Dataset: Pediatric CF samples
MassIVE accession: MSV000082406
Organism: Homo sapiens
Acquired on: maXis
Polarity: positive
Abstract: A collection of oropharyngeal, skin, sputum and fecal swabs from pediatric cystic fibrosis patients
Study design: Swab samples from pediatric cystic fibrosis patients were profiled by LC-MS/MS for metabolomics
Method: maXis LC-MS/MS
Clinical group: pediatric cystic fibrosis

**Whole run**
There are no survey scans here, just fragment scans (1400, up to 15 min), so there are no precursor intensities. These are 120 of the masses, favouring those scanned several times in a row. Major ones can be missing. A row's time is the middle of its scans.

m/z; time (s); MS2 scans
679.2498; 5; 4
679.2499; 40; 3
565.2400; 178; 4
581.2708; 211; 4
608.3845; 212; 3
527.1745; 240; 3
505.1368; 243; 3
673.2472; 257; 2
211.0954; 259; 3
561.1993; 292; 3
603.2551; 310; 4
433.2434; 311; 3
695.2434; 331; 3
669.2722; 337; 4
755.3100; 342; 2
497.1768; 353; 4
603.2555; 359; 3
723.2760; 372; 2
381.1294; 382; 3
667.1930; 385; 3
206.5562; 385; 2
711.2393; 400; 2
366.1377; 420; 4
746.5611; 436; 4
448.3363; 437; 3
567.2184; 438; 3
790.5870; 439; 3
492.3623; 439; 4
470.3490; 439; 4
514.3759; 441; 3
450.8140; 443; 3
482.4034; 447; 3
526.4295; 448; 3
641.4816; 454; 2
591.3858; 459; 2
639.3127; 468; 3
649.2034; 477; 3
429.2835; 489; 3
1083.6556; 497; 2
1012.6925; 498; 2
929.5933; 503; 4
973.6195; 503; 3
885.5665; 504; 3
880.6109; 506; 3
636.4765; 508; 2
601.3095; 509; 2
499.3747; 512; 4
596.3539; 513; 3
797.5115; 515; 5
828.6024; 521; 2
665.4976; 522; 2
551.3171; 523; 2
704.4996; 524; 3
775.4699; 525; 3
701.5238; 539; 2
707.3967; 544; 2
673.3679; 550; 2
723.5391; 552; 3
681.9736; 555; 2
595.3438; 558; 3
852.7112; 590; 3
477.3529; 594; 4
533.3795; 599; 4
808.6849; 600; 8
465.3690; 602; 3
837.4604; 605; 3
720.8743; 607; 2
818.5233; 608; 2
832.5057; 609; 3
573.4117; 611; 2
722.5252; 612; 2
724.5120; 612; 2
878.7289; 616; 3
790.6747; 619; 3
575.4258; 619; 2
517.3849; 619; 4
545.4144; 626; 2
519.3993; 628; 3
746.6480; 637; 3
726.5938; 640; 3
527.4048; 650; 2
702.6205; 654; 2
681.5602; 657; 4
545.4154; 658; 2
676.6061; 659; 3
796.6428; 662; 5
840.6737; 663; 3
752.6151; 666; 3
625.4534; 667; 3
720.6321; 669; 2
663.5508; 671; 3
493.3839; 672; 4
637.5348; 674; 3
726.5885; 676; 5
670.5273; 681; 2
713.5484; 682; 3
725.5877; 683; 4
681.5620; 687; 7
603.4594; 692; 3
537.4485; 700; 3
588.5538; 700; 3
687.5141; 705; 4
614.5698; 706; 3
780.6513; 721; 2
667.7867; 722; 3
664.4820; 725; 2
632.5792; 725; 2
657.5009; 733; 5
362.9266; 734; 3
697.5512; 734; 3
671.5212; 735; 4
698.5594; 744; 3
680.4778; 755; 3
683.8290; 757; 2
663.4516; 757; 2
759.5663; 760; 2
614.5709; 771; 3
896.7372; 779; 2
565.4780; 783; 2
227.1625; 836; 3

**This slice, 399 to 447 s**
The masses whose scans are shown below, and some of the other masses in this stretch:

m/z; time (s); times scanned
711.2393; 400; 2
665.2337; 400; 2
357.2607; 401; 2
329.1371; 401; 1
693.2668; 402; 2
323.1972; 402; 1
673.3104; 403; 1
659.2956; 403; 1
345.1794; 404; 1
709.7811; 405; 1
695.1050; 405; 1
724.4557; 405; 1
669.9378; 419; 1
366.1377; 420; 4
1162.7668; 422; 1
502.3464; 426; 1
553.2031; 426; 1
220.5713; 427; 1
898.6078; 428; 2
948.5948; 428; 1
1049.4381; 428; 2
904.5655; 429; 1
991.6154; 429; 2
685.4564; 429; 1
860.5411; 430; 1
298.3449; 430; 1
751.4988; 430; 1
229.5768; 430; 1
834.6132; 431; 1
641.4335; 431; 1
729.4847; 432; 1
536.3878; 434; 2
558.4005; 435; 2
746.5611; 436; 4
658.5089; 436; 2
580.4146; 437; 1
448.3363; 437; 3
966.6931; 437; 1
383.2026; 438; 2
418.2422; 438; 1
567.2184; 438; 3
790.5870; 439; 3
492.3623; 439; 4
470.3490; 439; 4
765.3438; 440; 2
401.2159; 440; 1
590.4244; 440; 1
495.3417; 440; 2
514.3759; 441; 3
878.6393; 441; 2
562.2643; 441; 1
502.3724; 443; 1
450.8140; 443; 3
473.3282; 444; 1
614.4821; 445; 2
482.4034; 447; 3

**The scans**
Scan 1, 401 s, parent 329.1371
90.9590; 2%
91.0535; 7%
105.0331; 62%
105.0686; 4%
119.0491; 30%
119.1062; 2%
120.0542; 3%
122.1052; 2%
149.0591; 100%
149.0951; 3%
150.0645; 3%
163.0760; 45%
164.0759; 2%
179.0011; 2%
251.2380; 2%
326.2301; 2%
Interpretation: Peaks explained: 149.0591 C9H9O2+, 119.0491 C8H7O+, 105.0331 C7H5O+. [M+H]+ of C19H20O5; best candidate, uncertain: 2-(2-benzoyloxyethoxy)ethyl 4-methylbenzoate, Cc1ccc(C(=O)OCCOCCOC(=O)c2ccccc2)cc1.
Chance of each structure for C19H20O5 [M+H]+:
  0.59 2-(2-benzoyloxyethoxy)ethyl 4-methylbenzoate, Cc1ccc(C(=O)OCCOCCOC(=O)c2ccccc2)cc1
  0.41 none of these

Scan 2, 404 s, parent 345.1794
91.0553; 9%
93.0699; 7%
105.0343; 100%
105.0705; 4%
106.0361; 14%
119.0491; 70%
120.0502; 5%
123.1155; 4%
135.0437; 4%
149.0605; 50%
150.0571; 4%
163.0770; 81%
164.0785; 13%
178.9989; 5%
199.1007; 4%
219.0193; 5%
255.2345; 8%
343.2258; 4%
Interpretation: Tentative composition C15H31NaO5P+. This ion alone may not settle the call.

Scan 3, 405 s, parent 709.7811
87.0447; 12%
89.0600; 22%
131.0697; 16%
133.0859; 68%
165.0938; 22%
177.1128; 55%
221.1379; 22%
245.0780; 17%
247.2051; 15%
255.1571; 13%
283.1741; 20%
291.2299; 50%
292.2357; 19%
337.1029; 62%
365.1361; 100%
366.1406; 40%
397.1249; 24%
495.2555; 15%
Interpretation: Low-mass fragments fit 133.0859 C6H13O3+, 89.0600 C4H9O2+. Often a marker: 133.0859 (polyethylene glycol unit), 89.0600 (polyethylene glycol unit); isomers are possible.

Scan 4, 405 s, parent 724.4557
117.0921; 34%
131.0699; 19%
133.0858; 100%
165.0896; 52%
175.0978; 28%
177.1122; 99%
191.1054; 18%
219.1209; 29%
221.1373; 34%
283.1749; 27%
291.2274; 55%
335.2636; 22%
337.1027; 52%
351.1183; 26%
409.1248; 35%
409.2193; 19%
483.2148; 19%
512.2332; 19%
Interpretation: Low-mass fragments fit 133.0858 C6H13O3+, 131.0699 C6H11O3+. Often a marker: 133.0858 (polyethylene glycol unit); isomers are possible.

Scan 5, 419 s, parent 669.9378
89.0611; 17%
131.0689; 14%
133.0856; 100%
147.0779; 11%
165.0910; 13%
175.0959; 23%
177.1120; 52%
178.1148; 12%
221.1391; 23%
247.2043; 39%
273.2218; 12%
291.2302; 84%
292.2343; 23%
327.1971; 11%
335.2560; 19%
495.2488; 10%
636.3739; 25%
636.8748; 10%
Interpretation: Low-mass fragments fit 165.0910 C10H13O2+, 133.0856 C6H13O3+. Often a marker: 133.0856 (polyethylene glycol unit); isomers are possible.

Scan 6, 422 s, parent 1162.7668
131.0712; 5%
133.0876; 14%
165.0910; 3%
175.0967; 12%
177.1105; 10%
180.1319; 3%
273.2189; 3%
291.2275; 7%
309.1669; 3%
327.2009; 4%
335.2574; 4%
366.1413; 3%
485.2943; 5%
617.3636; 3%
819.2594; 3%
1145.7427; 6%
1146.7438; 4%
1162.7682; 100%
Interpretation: Precursor loses NH3 to 1145.7427. Low-mass fragments fit 165.0910 C10H13O2+.

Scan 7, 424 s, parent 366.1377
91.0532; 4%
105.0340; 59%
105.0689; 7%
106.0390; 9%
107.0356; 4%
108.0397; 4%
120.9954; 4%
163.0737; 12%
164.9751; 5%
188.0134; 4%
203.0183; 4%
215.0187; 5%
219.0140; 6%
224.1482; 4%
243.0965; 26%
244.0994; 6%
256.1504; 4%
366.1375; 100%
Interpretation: Tentative composition C14H24NO10+. Possibly formed in the source.

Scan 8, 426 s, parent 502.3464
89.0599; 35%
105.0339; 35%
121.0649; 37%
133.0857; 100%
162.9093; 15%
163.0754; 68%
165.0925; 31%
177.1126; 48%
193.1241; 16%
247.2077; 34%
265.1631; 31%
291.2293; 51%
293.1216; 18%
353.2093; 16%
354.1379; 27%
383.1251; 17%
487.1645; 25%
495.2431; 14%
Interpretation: Low-mass fragments fit 133.0857 C6H13O3+, 121.0649 C8H9O+, 89.0599 C4H9O2+. Often a marker: 133.0857 (polyethylene glycol unit), 89.0599 (polyethylene glycol unit); isomers are possible.

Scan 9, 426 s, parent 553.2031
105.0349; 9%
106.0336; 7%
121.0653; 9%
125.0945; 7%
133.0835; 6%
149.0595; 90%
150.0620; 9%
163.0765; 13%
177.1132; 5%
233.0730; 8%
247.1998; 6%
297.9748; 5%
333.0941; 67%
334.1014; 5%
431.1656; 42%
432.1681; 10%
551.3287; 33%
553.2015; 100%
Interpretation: Tentative composition C28H34NaO10+. This scan alone may not settle the call.

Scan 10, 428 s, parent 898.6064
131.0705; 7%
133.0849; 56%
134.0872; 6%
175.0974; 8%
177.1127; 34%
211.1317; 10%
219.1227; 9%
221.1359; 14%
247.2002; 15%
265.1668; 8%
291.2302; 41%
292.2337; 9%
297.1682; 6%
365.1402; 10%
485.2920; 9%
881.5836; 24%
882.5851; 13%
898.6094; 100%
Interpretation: [M+NH4]+ of C45H84O16; best candidate, uncertain: CCCCCCCCCc1ccc(OCCOCCOCCOCCOCCOCCOCCOCCOCCOCCOCCOCCOCCOCCOCCO)cc1. This scan alone may not settle the call.
Chance of each structure for C45H84O16 [M+NH4]+:
  0.62 CCCCCCCCCc1ccc(OCCOCCOCCOCCOCCOCCOCCOCCOCCOCCOCCOCCOCCOCCOCCO)cc1
  0.38 none of these

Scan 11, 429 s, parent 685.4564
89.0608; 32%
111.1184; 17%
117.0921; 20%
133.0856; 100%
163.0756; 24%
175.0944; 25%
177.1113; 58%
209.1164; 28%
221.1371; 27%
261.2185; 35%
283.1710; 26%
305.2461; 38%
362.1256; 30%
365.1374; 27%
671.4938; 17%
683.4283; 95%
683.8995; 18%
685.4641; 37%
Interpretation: Low-mass fragments fit 133.0856 C6H13O3+. Often a marker: 133.0856 (polyethylene glycol unit); isomers are possible.

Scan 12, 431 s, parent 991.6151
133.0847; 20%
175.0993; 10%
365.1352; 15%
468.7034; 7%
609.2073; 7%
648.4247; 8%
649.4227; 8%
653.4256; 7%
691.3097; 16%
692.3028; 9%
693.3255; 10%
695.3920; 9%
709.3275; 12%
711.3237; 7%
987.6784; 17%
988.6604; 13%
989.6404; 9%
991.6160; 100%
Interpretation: Tentative composition C49H92NaO18+. This ion alone may not settle the call.

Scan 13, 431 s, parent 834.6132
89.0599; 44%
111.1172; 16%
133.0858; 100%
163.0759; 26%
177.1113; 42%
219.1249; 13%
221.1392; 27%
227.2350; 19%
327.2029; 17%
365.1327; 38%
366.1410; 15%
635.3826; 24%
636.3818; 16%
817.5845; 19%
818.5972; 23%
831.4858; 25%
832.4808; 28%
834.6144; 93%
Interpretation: Likely formula C41H84O15 ([M+NH4]+, ion C41H88NO15+). This scan alone may not settle the call.
Chance of each structure for C41H84O15 [M+NH4]+:
  0.19 CCCCCCCCCCCCCOCCOCCOCCOCCOCCOCCOCCOCCOCCOCCOCCOCCOCCOCCO
  0.81 none of these

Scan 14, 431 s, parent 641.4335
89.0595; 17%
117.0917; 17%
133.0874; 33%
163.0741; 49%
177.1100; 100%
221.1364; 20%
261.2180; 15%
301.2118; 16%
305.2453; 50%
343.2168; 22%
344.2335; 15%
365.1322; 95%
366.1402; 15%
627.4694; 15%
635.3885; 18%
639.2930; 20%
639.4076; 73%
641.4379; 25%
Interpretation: Low-mass fragments fit 89.0595 C4H9O2+. Often a marker: 89.0595 (polyethylene glycol unit); isomers are possible.

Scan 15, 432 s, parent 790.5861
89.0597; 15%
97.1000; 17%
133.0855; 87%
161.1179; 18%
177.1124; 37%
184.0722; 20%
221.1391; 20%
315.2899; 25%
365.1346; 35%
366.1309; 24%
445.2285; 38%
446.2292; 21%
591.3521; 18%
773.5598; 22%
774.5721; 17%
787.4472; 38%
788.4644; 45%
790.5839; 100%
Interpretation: Tentative composition C39H84NO14+. This scan alone may not settle the call.

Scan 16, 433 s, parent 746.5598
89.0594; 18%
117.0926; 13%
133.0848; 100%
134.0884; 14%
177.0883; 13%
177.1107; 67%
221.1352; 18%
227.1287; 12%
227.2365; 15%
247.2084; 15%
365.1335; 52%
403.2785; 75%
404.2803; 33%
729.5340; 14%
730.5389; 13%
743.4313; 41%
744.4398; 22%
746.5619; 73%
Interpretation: Tentative composition C37H80NO13+. This scan alone may not settle the call.

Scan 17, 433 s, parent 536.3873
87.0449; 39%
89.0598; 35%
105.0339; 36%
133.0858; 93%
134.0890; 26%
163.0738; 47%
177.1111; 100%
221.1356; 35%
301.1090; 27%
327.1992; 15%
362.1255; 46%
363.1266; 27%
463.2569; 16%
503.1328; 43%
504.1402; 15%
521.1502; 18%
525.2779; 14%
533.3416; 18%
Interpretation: Low-mass fragments fit 133.0858 C6H13O3+, 89.0598 C4H9O2+. Often a marker: 133.0858 (polyethylene glycol unit), 89.0598 (polyethylene glycol unit); isomers are possible.

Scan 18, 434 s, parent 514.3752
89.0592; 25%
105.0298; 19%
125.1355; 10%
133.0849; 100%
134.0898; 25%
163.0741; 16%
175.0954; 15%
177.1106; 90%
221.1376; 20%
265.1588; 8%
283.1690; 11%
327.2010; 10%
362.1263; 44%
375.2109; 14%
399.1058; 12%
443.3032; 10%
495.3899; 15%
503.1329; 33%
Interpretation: Low-mass fragments fit 89.0592 C4H9O2+. Often a marker: 89.0592 (polyethylene glycol unit); isomers are possible.

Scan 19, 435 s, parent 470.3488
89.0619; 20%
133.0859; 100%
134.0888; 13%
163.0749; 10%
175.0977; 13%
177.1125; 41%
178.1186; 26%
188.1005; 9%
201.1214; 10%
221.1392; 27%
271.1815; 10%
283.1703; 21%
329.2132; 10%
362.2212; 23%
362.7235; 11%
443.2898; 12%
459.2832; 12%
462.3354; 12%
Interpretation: Low-mass fragments fit 133.0859 C6H13O3+. Often a marker: 133.0859 (polyethylene glycol unit); isomers are possible.

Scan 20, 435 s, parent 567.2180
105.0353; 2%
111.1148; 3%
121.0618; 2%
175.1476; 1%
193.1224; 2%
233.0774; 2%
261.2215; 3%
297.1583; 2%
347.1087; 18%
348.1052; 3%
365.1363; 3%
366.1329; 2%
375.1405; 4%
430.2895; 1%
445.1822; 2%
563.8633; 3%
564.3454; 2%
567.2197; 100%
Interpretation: Fragments: 375.1405 C18H24NaO7+, 347.1087 C16H20NaO7+, 261.2215 C18H29O+. [M+Na]+ of C29H36O10; best candidate, uncertain: 10-Deacetylbaccatin III, CC(=O)OC12COC1CC(O)C1(C)C(=O)C(O)C3=C(C)C(O)CC(O)(C(OC(=O)c4ccccc4)C21)C3(C)C. Class: Prenol lipids.
Chance of each structure for C29H36O10 [M+Na]+:
  0.58 10-Deacetylbaccatin III, CC(=O)OC12COC1CC(O)C1(C)C(=O)C(O)C3=C(C)C(O)CC(O)(C(OC(=O)c4ccccc4)C21)C3(C)C
  0.04 CC(=O)OC1OC2CC(O)C3(C)C(=O)C(O)C4=C(C)C(O)CC(O)(C(OC(=O)c5ccccc5)C3C21)C4(C)C
  0.03 CC(=O)OC12COC1CC(O)C1(C)C(O)C(O)C3=C(C)C(=O)CC(O)(C(OC(=O)c4ccccc4)C21)C3(C)C
  0.35 none of these

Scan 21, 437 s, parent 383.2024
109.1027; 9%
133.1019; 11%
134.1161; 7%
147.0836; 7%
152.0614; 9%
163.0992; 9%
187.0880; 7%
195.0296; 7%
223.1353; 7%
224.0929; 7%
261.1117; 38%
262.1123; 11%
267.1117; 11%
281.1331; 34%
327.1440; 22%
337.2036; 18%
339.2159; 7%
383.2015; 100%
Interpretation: Tentative composition C18H32NaO7+. This spectrum alone may not be enough to confirm it.

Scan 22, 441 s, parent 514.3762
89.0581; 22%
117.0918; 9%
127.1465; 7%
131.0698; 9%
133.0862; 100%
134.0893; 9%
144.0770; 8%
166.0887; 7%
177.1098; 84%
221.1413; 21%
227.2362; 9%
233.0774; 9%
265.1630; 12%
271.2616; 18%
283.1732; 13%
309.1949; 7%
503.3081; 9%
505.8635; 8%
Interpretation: Low-mass fragments fit 133.0862 C6H13O3+. Often a marker: 133.0862 (polyethylene glycol unit); isomers are possible.

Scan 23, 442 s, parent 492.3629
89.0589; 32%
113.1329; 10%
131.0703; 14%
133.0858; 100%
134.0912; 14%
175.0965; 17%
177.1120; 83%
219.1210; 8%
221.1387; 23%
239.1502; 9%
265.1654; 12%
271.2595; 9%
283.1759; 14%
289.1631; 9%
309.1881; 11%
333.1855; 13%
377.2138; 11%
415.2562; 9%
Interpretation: Low-mass fragments fit 133.0858 C6H13O3+, 131.0703 C6H11O3+, 113.1329 C8H17+, 89.0589 C4H9O2+. Often a marker: 133.0858 (polyethylene glycol unit), 89.0589 (polyethylene glycol unit); isomers are possible.

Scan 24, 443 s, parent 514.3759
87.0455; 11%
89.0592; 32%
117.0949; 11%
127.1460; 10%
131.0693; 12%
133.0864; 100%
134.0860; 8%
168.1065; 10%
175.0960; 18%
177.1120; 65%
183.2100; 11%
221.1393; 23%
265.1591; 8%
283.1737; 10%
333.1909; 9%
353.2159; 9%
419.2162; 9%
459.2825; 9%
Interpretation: Low-mass fragments fit 133.0864 C6H13O3+, 89.0592 C4H9O2+. Often a marker: 133.0864 (polyethylene glycol unit), 89.0592 (polyethylene glycol unit); isomers are possible.

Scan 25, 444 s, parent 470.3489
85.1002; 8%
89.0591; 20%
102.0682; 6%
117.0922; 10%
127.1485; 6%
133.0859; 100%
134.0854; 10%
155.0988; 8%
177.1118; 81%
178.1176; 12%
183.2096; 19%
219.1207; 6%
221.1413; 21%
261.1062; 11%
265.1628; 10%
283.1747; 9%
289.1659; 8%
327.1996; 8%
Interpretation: Low-mass fragments fit 133.0859 C6H13O3+, 127.1485 C9H19+, 89.0591 C4H9O2+, 85.1002 C6H13+. Often a marker: 133.0859 (polyethylene glycol unit), 89.0591 (polyethylene glycol unit); isomers are possible.

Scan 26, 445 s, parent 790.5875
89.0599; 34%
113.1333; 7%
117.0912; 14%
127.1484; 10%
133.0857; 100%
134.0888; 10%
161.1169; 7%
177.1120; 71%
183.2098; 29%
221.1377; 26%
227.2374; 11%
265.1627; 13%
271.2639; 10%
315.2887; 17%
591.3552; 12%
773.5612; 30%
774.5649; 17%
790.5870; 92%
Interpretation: Assigned product ions: 177.1120 C8H17O4+, 133.0857 C6H13O3+. Tentative composition C39H84NO14+.
Chance of each structure for C39H80O14 [M+NH4]+:
  0.22 CCCCCCCCCCCCCOCCOCCOCCOCCOCCOCCOCCOCCOCCOCCOCCOCCOCCO
  0.04 CC(C)CCCCCCCCCCOCCOCCOCCOCCOCCOCCOCCOCCOCCOCCOCCOCCOCCO
  0.74 none of these

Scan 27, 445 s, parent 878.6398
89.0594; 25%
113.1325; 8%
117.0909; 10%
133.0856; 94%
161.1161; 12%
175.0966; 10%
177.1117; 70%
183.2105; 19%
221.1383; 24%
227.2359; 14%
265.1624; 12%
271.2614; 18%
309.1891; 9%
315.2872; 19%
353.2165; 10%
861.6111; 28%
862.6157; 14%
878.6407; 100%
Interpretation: Likely formula C43H88O16 ([M+NH4]+, ion C43H92NO16+).
Chance of each structure for C43H88O16 [M+NH4]+:
  0.42 CCCCCCCCCCCCCOCCOCCOCCOCCOCCOCCOCCOCCOCCOCCOCCOCCOCCOCCOCCO
  0.07 CC(C)CCCCCCCCCCOCCOCCOCCOCCOCCOCCOCCOCCOCCOCCOCCOCCOCCOCCOCCO
  0.51 none of these

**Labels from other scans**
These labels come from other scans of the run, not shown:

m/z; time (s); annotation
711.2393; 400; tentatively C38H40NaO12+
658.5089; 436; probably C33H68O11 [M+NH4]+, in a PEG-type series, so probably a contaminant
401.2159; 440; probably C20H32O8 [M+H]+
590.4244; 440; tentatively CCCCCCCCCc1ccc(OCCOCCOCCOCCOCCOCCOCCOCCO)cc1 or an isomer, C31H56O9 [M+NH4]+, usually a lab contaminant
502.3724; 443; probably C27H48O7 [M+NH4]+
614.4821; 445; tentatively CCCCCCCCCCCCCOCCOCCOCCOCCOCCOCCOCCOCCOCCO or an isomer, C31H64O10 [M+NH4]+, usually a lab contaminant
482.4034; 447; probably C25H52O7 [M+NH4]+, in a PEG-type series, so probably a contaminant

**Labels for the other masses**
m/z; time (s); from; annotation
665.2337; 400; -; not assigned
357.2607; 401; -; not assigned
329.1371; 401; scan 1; tentatively 2-(2-benzoyloxyethoxy)ethyl 4-methylbenzoate, C19H20O5 [M+H]+, usually a lab contaminant
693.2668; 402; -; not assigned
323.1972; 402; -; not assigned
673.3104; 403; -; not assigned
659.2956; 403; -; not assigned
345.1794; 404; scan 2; tentatively C15H31NaO5P+
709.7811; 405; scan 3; not assigned
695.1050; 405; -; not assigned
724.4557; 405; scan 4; not assigned
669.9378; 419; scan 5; not assigned
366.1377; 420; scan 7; tentatively C14H24NO10+
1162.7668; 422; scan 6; not assigned
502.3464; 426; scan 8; not assigned
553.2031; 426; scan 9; tentatively C28H34NaO10+
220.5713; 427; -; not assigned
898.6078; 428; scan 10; tentatively CCCCCCCCCc1ccc(OCCOCCOCCOCCOCCOCCOCCOCCOCCOCCOCCOCCOCCOCCOCCO)cc1, C45H84O16 [M+NH4]+, usually a lab contaminant
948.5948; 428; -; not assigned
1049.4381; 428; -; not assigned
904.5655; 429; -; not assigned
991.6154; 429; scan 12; tentatively C49H92NaO18+
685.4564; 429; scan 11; not assigned
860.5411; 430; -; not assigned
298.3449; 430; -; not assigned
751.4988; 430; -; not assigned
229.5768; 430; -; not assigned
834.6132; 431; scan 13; probably C41H84O15 [M+NH4]+
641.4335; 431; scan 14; not assigned
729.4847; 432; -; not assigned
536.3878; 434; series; probably an ethoxylated polymer, in a series with steps of C2H4O
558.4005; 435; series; probably an ethoxylated polymer, in a series with steps of C2H4O
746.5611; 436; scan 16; tentatively C37H80NO13+
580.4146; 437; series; probably an ethoxylated polymer, in a series with steps of C2H4O
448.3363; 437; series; probably an ethoxylated polymer, in a series with steps of C2H4O
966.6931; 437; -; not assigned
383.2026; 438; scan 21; tentatively C18H32NaO7+
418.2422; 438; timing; probably [M+NH4]+ of the molecule that gives 401.2159 (C20H32O8)
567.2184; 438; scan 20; tentatively 10-Deacetylbaccatin III, C29H36O10 [M+Na]+
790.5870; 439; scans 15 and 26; tentatively C39H84NO14+
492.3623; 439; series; probably an ethoxylated polymer, in a series with steps of C2H4O
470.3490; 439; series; probably an ethoxylated polymer, in a series with steps of C2H4O
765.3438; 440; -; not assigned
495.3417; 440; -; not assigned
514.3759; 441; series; probably an ethoxylated polymer, in a series with steps of C2H4O
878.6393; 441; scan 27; probably C43H88O16 [M+NH4]+
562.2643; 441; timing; probably [M+NH4]+ of the molecule that gives 567.2184 (tentatively 10-Deacetylbaccatin III)
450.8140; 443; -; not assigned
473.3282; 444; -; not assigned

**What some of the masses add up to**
- At 438 s, 2 masses probably come from one molecule, tentatively 10-Deacetylbaccatin III (C29H36O10): 567.2184 [M+Na]+ and 562.2643 [M+NH4]+.
- At 440 s, 2 masses probably come from one molecule, C20H32O8: 401.2159 [M+H]+ and 418.2422 [M+NH4]+.